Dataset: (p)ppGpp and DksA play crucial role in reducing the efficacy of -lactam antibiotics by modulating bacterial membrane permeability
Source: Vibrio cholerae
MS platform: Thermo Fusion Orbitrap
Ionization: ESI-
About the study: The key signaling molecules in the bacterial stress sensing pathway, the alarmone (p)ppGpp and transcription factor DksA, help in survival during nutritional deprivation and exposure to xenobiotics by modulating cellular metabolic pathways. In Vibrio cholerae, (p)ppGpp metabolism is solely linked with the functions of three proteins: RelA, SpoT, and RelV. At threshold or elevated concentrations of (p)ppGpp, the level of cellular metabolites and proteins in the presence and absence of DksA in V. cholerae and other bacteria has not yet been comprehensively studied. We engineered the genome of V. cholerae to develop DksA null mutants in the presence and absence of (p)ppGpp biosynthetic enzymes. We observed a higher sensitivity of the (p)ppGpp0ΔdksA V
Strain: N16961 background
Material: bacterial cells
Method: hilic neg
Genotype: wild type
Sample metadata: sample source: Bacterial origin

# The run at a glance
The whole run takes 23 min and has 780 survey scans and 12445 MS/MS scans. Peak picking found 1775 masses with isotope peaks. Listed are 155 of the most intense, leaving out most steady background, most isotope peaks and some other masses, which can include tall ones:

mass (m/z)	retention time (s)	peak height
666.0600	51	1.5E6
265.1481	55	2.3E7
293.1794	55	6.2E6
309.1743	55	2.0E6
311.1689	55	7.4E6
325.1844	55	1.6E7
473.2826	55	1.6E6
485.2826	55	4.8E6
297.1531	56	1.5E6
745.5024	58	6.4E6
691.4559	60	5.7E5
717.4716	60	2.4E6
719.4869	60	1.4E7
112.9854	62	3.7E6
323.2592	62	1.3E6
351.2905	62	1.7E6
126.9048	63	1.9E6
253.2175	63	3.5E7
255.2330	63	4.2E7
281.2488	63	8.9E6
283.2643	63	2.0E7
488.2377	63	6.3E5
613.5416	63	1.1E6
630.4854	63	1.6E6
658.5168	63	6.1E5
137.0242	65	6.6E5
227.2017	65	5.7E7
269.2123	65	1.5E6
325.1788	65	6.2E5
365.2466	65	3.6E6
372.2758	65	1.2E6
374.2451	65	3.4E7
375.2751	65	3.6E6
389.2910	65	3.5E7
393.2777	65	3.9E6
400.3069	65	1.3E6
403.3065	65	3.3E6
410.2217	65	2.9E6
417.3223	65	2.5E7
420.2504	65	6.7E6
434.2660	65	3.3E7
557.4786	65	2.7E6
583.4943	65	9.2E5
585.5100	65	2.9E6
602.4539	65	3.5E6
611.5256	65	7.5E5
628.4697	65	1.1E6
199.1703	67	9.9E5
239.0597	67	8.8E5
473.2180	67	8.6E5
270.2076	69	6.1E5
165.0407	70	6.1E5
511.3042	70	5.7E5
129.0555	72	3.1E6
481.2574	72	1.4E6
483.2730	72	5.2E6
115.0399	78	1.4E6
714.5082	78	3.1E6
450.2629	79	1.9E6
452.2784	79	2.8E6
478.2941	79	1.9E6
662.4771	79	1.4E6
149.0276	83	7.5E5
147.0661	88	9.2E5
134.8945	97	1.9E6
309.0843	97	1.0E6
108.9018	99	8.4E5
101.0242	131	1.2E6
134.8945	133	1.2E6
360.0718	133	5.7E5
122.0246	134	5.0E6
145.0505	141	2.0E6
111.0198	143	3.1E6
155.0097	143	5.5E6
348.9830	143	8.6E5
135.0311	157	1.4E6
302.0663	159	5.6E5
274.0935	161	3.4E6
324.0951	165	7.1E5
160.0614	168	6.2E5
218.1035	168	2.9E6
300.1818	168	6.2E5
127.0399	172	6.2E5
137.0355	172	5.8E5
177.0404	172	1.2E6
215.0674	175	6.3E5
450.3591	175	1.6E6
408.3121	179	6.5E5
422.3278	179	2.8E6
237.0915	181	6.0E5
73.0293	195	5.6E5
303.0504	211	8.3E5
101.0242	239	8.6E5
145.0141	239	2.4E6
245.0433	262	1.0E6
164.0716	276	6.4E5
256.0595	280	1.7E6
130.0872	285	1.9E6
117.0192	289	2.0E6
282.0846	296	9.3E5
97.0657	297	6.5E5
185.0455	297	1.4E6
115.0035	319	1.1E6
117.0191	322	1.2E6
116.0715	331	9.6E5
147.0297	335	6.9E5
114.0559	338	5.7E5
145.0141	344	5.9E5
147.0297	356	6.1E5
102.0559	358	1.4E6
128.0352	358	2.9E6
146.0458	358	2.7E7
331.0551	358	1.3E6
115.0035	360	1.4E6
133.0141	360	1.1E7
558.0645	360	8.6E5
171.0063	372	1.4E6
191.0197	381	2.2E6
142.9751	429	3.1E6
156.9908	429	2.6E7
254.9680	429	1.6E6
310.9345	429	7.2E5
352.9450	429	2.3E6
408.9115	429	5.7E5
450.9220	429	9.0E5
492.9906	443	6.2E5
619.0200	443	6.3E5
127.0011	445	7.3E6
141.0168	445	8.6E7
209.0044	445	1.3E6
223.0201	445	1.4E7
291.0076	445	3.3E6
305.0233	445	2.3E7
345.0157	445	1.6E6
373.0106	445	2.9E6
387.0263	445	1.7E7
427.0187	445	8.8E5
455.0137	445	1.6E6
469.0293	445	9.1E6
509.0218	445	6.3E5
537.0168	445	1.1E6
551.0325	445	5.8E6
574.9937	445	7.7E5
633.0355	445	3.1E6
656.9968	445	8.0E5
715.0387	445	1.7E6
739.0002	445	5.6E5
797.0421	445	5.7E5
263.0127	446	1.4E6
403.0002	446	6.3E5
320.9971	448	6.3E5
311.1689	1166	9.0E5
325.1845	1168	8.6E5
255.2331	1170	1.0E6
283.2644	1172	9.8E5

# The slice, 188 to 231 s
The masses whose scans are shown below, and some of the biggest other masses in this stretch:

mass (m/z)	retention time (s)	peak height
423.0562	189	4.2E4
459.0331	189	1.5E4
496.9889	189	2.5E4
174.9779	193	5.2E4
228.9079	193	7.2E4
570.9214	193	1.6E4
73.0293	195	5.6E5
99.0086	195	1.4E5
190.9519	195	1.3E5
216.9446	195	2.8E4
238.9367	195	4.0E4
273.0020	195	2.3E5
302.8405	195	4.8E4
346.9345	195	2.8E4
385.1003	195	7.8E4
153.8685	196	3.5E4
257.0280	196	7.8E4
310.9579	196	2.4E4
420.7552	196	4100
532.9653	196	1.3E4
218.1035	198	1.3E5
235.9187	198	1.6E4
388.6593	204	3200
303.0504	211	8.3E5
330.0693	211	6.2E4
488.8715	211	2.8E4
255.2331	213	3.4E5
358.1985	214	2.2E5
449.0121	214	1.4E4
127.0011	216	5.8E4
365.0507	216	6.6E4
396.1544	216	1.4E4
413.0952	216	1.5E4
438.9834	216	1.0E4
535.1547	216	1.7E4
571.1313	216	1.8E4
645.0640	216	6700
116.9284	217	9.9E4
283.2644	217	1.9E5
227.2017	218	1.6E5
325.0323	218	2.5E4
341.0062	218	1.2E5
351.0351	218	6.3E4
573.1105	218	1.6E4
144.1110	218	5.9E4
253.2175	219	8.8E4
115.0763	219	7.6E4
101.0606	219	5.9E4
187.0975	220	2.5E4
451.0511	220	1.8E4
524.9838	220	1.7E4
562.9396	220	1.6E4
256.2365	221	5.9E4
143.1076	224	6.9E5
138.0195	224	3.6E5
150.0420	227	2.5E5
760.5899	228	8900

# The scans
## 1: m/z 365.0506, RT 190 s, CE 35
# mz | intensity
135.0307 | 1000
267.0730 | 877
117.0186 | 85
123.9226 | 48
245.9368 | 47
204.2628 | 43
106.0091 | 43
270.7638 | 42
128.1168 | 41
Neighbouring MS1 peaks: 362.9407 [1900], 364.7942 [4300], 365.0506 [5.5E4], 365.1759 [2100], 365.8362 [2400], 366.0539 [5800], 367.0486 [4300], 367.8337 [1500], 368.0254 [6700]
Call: Best ion formula, uncertain: C10H14N4O9P-. Confidence 0.89.
Annotated peaks:
  117.0186: C4H5O4-
  135.0307: C5H3N4O-
  267.0730: C10H11N4O5- loss of H3PO4

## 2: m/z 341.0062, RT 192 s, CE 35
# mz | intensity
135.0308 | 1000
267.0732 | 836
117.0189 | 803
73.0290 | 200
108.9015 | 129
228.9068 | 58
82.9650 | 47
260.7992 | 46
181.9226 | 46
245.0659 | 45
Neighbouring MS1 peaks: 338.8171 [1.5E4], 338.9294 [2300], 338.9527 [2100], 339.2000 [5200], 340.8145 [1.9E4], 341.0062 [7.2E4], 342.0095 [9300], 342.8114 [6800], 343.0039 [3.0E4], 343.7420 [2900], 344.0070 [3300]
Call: Comes out with scan 1, and the two masses fit one molecule, C8H11N4O7P, as [M+CH3COO]- there and [M+Cl]- here. From this scan alone: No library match. Formula: undetermined.

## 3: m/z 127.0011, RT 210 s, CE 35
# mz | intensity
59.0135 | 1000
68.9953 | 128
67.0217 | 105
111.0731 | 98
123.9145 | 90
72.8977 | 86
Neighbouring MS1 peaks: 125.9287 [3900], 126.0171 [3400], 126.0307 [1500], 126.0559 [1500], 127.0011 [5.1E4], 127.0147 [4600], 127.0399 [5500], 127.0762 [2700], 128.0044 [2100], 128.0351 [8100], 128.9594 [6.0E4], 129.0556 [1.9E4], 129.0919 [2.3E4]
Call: Best ion formula, uncertain: C3H2F3O2-. A better scan would help confirm this. Much of the strong signal is not assigned to this ion.

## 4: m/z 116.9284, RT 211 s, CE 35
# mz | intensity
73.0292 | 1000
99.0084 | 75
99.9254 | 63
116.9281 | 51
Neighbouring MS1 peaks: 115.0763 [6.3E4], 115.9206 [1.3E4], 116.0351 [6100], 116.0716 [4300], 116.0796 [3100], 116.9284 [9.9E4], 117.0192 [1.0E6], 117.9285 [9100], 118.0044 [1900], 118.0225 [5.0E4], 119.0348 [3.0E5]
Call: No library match. Formula: undetermined. The spectrum may be mixed.

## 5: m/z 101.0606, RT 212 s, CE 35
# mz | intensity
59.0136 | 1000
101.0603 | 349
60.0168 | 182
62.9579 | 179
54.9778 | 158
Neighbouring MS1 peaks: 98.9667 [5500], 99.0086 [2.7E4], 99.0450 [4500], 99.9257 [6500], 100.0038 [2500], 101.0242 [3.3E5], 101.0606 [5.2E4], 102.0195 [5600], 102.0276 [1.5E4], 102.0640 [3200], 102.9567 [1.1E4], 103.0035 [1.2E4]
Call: The ion is C5H9O2-. A better scan would help confirm this. Confidence 0.95. The spectrum may be mixed.
Annotated peaks:
  59.0136: C2H3O2- loss of C3H6
  101.0603: C5H9O2- precursor

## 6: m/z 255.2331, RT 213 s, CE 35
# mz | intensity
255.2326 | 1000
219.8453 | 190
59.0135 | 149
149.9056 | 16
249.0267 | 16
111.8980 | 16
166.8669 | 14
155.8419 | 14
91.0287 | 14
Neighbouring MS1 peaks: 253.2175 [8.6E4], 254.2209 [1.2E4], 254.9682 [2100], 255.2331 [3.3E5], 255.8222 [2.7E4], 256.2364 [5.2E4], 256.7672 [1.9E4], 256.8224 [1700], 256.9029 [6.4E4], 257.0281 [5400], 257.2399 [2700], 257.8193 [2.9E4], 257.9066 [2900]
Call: Likely formula C16H32O2 ([M-H]-, ion C16H31O2-).

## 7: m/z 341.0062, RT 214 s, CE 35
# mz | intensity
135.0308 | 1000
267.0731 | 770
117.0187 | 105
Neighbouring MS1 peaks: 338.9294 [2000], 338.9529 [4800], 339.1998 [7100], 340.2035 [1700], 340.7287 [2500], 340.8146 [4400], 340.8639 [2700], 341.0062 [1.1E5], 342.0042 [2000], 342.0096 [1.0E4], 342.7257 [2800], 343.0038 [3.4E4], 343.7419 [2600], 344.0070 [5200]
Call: This mass peaks at the same time as that of scan 1, and together they fit one molecule, C8H11N4O7P, as [M+CH3COO]- there and [M+Cl]- here. Going by this scan only: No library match. Formula: undetermined.

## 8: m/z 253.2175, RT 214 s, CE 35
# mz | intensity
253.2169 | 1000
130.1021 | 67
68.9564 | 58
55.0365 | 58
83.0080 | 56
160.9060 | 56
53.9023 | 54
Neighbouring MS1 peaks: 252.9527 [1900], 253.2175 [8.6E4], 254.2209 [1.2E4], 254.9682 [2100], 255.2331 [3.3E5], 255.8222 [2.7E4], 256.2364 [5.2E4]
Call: Best ion formula, uncertain: C16H29O2-.

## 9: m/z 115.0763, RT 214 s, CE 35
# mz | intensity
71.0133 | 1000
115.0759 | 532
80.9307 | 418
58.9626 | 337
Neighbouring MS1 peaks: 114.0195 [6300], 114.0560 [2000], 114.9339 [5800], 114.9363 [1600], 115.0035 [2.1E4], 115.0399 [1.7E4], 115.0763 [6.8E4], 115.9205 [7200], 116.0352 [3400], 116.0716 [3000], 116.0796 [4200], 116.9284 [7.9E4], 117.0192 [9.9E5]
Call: Best ion formula, uncertain: C6H11O2-. Confidence 0.68.
Annotated peaks:
  71.0133: C3H3O2- loss of C3H8
  115.0759: C6H11O2- precursor

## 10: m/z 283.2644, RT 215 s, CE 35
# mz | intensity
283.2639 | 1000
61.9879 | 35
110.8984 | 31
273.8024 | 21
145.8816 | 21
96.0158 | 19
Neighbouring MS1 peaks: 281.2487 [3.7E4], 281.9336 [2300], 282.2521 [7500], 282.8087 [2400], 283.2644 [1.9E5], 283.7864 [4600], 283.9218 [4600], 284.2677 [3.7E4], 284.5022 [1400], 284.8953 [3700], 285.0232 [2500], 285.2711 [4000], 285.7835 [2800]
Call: Best ion formula, uncertain: C18H35O2-.

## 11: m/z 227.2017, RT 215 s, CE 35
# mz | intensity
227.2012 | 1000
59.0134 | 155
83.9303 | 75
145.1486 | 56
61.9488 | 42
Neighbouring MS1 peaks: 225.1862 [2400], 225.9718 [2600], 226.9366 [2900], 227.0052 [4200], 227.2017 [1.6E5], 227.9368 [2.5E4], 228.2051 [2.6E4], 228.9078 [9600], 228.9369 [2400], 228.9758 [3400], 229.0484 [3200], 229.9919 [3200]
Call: Likely formula C14H28O2 ([M-H]-, ion C14H27O2-).

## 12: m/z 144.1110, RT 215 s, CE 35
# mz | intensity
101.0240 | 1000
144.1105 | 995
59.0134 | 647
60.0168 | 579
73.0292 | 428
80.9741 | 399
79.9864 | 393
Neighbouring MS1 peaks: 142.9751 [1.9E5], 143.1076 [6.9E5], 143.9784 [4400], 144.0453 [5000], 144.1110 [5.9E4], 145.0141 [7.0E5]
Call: Best ion formula, uncertain: C8H15O2-. The selected precursor is its M+1 isotope peak.

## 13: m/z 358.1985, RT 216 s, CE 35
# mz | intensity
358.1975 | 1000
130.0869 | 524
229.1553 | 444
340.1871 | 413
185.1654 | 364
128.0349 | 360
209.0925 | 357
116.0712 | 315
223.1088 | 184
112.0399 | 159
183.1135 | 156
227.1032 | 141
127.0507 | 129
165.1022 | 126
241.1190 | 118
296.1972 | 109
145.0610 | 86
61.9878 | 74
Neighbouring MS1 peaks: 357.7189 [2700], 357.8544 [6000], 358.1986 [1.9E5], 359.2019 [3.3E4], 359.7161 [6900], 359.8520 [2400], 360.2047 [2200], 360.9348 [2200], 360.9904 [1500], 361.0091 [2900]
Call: The ion is C16H28N3O6-. Confidence 1.00. Class: Carboxylic acids and derivatives.
Annotated peaks:
  112.0399: C5H6NO2-
  116.0712: C5H10NO2-
  127.0507: C5H7N2O2-
  128.0349: C5H6NO3-
  130.0869: C6H12NO2-
  145.0610: C5H9N2O3-
  165.1022: C9H13N2O-
  183.1135: C9H15N2O2-
  185.1654: C10H21N2O-
  209.0925: C10H13N2O3-
  223.1088: C11H15N2O3-
  227.1032: C10H15N2O4-
  229.1553: C11H21N2O3-
  241.1190: C11H17N2O4-
  296.1972: C15H26N3O3- loss of CH2O3
  340.1871: C16H26N3O5- loss of H2O
  358.1975: C16H28N3O6- precursor

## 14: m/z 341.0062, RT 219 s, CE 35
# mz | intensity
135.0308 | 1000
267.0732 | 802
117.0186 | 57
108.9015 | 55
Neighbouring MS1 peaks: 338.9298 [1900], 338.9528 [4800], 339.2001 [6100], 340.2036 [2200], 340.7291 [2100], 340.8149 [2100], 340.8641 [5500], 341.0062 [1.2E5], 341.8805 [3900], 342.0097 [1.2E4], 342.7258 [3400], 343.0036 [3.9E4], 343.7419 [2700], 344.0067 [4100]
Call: This mass peaks at the same time as that of scan 1, and together they fit one molecule, C8H11N4O7P, as [M+CH3COO]- there and [M+Cl]- here. Without that clue: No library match. Formula: undetermined.

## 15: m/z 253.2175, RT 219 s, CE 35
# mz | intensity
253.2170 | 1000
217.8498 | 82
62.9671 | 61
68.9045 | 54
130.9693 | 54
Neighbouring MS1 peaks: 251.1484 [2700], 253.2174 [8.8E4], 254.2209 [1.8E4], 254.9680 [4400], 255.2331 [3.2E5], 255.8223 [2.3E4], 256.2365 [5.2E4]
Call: Best ion formula, uncertain: C16H29O2-. A better scan would help confirm this.

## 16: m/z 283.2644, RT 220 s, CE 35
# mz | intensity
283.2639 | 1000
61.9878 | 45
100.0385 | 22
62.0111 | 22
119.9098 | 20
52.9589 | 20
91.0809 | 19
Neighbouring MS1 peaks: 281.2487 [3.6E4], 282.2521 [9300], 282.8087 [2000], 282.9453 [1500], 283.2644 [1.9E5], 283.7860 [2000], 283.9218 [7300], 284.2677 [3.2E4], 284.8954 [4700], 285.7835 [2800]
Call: Best ion formula, uncertain: C18H35O2-.

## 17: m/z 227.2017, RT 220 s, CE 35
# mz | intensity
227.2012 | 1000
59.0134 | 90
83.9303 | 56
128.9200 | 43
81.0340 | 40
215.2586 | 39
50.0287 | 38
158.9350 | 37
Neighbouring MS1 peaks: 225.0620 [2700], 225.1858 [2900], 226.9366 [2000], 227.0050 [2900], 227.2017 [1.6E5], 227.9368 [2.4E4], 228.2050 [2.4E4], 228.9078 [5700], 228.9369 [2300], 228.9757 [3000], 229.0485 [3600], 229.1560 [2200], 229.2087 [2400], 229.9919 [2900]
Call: Likely formula C14H28O2 ([M-H]-, ion C14H27O2-).

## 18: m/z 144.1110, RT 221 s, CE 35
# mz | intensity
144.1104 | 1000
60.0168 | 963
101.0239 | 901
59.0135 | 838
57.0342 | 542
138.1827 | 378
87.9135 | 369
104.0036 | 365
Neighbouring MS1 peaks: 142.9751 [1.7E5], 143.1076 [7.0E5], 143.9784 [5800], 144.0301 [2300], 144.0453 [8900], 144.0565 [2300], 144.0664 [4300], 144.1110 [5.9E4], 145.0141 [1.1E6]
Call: The ion is C8H15O2-. The selected precursor is its M+1 isotope peak.

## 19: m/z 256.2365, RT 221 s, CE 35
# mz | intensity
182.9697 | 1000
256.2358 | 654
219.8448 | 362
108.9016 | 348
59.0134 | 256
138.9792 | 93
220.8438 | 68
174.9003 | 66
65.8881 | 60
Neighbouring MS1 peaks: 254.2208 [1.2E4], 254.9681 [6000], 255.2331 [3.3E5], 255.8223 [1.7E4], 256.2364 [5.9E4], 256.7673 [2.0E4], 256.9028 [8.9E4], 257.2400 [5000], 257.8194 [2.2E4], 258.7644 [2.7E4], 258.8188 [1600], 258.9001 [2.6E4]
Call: The ion is C16H31O2-. The selected precursor is its M+1 isotope peak. The spectrum may be mixed.

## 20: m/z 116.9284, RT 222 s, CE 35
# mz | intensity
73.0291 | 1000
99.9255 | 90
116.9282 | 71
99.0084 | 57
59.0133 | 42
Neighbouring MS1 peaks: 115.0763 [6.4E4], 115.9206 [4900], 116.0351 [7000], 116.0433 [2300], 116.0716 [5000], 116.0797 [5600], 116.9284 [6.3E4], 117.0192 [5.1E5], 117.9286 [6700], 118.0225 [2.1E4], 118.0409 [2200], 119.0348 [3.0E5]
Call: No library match. Formula: undetermined. The spectrum may be mixed.

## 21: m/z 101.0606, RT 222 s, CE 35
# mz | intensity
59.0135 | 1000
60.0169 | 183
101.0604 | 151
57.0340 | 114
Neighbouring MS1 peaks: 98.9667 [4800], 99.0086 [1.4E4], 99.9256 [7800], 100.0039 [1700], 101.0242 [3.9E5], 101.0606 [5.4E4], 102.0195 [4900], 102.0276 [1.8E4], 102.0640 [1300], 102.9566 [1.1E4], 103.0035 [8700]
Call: Likely formula C5H10O2 ([M-H]-, ion C5H9O2-). Confidence 0.79. The spectrum may be mixed.
Annotated peaks:
  57.0340: C3H5O- loss of C2H4O
  59.0135: C2H3O2- loss of C3H6
  101.0604: C5H9O2- precursor
Possible structures for C5H10O2 [M-H]- (probability):
  31% isovalerate, CC(C)CC(=O)O
  11% Propyl acetate, CCCOC(C)=O
  7% Isopropyl acetate, CC(=O)OC(C)C
  5% Pivalic acid, CC(C)(C)C(=O)O
  4% Methyl isobutyrate, COC(=O)C(C)C
  42% none of these

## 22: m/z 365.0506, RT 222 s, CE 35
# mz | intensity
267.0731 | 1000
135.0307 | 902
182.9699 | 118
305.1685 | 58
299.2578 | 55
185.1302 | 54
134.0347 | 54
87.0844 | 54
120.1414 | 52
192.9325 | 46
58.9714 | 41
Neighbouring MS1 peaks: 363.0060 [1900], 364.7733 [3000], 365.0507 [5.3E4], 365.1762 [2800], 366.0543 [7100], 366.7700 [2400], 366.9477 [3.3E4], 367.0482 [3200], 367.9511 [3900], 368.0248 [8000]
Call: Best ion formula, uncertain: C10H14N4O9P-. A better scan would help confirm this. Confidence 0.88.
Annotated peaks:
  134.0347: C6H4N3O-
  135.0307: C5H3N4O-
  267.0731: C10H11N4O5- loss of H3PO4
Possible structures for C10H15N4O9P [M-H]- (probability):
  6% O=CNc1nc[nH]c1C(=O)NC1OC(COP(=O)(O)O)C(O)C1O
  4% NC(=O)c1[nH]c(C2OC(COP(=O)(O)O)C(O)C2O)nc1NC=O
  90% none of these

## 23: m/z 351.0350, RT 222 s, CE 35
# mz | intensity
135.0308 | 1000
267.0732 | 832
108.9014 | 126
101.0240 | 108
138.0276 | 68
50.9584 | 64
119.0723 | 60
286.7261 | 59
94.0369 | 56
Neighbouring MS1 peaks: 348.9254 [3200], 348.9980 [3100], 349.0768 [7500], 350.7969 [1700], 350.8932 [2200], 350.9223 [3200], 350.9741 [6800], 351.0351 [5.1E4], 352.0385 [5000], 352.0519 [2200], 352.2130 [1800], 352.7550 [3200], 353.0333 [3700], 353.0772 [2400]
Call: This mass peaks at the same time as that of scan 1, and together they fit one molecule, C8H11N4O7P, as [M+CH3COO]- there and [M+HCOO]- here. Going by this scan only: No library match. Formula: undetermined.

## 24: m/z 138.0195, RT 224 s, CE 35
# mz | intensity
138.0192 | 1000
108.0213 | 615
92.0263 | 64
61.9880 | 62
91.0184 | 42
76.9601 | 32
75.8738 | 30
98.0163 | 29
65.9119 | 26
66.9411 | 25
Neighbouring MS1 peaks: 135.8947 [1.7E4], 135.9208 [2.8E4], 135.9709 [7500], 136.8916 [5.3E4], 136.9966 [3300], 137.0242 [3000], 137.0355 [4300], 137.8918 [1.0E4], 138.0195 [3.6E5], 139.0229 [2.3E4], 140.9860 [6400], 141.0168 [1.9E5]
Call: The ion is C6H4NO3-.

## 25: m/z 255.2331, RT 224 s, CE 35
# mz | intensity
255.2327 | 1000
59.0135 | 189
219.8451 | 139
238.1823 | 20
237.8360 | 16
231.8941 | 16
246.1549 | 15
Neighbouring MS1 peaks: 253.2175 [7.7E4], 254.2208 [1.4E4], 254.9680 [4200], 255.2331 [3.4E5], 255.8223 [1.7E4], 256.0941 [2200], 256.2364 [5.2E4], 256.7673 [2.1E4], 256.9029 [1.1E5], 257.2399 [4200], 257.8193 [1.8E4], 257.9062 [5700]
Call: Best ion formula, uncertain: C16H31O2-. Confidence 0.77.
Annotated peaks:
  59.0135: C2H3O2-
  255.2327: C16H31O2- precursor

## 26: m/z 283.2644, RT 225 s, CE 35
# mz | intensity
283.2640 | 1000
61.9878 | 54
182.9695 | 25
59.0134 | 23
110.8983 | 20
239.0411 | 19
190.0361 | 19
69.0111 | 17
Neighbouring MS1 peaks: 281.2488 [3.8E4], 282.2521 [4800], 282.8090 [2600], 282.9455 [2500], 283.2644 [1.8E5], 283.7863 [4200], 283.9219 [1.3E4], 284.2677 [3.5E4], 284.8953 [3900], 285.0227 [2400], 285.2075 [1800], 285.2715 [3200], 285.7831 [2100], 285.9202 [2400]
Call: Best ion formula, uncertain: C18H35O2-.

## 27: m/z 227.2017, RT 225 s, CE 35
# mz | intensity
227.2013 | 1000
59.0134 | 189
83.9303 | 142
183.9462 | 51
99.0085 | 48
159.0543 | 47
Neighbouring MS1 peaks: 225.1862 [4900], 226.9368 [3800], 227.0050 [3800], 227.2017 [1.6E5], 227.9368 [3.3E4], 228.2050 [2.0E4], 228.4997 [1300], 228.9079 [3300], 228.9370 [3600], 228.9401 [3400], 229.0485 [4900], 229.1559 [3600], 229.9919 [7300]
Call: The ion is C14H27O2-.

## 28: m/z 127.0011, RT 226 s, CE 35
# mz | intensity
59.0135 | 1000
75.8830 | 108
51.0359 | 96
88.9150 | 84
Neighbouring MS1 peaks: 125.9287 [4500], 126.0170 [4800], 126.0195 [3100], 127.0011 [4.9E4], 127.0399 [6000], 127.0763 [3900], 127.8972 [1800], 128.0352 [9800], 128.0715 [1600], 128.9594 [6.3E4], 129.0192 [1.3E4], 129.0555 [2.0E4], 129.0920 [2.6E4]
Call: [M+Na-2H]- of C3H6O4; best candidate, uncertain: Glyceric acid, O=C(O)C(O)CO. This ion alone may not settle the call. Confidence 0.65.
Annotated peaks:
  59.0135: C2H3O2- loss of CHNaO2

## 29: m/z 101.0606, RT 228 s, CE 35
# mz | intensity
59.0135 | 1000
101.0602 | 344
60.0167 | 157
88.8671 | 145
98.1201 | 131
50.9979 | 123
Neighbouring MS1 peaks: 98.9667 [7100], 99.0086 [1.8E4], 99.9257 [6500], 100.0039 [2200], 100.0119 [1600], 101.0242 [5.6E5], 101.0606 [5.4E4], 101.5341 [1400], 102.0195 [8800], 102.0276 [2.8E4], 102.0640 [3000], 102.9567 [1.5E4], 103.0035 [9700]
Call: Likely formula C5H10O2 ([M-H]-, ion C5H9O2-). A better scan would help confirm this. Confidence 0.76. The spectrum may be mixed.
Annotated peaks:
  59.0135: C2H3O2- loss of C3H6
  101.0602: C5H9O2- precursor

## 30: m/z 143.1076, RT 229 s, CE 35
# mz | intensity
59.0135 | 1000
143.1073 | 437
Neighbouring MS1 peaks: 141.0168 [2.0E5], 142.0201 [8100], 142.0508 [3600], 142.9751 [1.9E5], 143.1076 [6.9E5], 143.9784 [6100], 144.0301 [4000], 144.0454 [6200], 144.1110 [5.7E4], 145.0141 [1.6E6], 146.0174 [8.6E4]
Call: Likely formula C8H16O2 ([M-H]-, ion C8H15O2-). Confidence 0.77.
Annotated peaks:
  59.0135: C2H3O2- loss of C6H12
  143.1073: C8H15O2- precursor
Possible structures for C8H16O2 [M-H]- (probability):
  25% Hexyl acetate, CCCCCCOC(C)=O
  75% none of these

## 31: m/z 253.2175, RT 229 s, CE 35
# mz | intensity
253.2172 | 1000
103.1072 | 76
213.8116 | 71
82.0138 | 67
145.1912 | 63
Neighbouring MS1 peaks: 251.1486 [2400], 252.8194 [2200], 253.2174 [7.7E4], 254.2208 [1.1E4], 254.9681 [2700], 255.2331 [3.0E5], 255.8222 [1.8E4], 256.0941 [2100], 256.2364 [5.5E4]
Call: Best ion formula, uncertain: C16H29O2-.

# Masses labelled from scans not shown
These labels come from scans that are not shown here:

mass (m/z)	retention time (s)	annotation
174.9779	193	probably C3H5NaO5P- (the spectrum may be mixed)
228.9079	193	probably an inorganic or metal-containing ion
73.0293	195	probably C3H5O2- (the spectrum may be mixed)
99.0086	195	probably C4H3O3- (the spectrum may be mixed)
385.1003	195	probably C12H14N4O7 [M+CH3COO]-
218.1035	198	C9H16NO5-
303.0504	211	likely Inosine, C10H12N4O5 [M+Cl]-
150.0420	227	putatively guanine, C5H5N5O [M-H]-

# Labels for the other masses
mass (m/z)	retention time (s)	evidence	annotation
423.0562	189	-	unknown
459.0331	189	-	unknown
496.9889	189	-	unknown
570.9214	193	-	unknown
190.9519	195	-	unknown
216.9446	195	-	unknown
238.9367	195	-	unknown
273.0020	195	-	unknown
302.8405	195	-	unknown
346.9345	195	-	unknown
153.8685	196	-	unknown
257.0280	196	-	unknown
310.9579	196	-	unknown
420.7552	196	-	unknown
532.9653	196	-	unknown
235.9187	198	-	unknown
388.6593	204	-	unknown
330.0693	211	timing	probably [M+NO3]- of the molecule that gives 303.0504 (likely Inosine)
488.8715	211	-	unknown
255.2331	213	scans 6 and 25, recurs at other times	probably C16H32O2 [M-H]- (perhaps background, or a peak's tail)
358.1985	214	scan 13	C16H28N3O6-
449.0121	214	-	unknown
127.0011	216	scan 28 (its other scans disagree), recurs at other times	tentatively Glyceric acid, C3H6O4 [M+Na-2H]- (perhaps background, or a peak's tail)
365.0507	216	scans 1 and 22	tentatively C10H14N4O9P-, which with 351.0351 and 341.0062 fits [M+CH3COO]- of C8H11N4O7P
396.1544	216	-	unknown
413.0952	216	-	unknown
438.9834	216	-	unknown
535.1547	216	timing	probably [2M-H]- of the molecule that gives 303.0504 (likely Inosine)
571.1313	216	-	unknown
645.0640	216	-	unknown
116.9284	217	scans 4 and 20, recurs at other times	unknown (perhaps background, or a peak's tail)
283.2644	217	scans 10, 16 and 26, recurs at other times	tentatively C18H35O2- (perhaps background, or a peak's tail)
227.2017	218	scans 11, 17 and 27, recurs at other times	probably C14H28O2 [M-H]- (perhaps background, or a peak's tail)
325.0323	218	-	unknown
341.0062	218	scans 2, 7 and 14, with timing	probably [M+Cl]- of the molecule that gives 365.0507 (tentatively C8H11N4O7P)
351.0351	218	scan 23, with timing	probably [M+HCOO]- of the molecule that gives 365.0507 (tentatively C8H11N4O7P)
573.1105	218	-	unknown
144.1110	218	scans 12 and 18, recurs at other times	perhaps an isotope peak of C8H15O2- (perhaps background, or a peak's tail)
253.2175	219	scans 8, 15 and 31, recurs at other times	tentatively C16H29O2- (perhaps background, or a peak's tail)
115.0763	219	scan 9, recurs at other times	tentatively C6H11O2- (perhaps background, or a peak's tail)
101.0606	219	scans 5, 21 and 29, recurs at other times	probably C5H10O2 [M-H]- (the spectrum may be mixed) (perhaps background, or a peak's tail)
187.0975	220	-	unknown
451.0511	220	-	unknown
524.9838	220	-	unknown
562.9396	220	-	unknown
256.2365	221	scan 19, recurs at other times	perhaps an isotope peak of C16H31O2- (perhaps background, or a peak's tail)
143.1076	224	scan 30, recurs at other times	probably C8H16O2 [M-H]- (perhaps background, or a peak's tail)
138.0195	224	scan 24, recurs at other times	probably C6H4NO3- (perhaps background, or a peak's tail)
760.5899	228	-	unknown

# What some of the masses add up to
- At 211 s, 3 masses probably come from one molecule, likely Inosine (C10H12N4O5): 303.0504 [M+Cl]-, 330.0693 [M+NO3]- and 535.1547 [2M-H]-.
- At 216 s, 3 masses probably come from one molecule, C8H11N4O7P: 365.0507 [M+CH3COO]-, 351.0351 [M+HCOO]- and 341.0062 [M+Cl]-.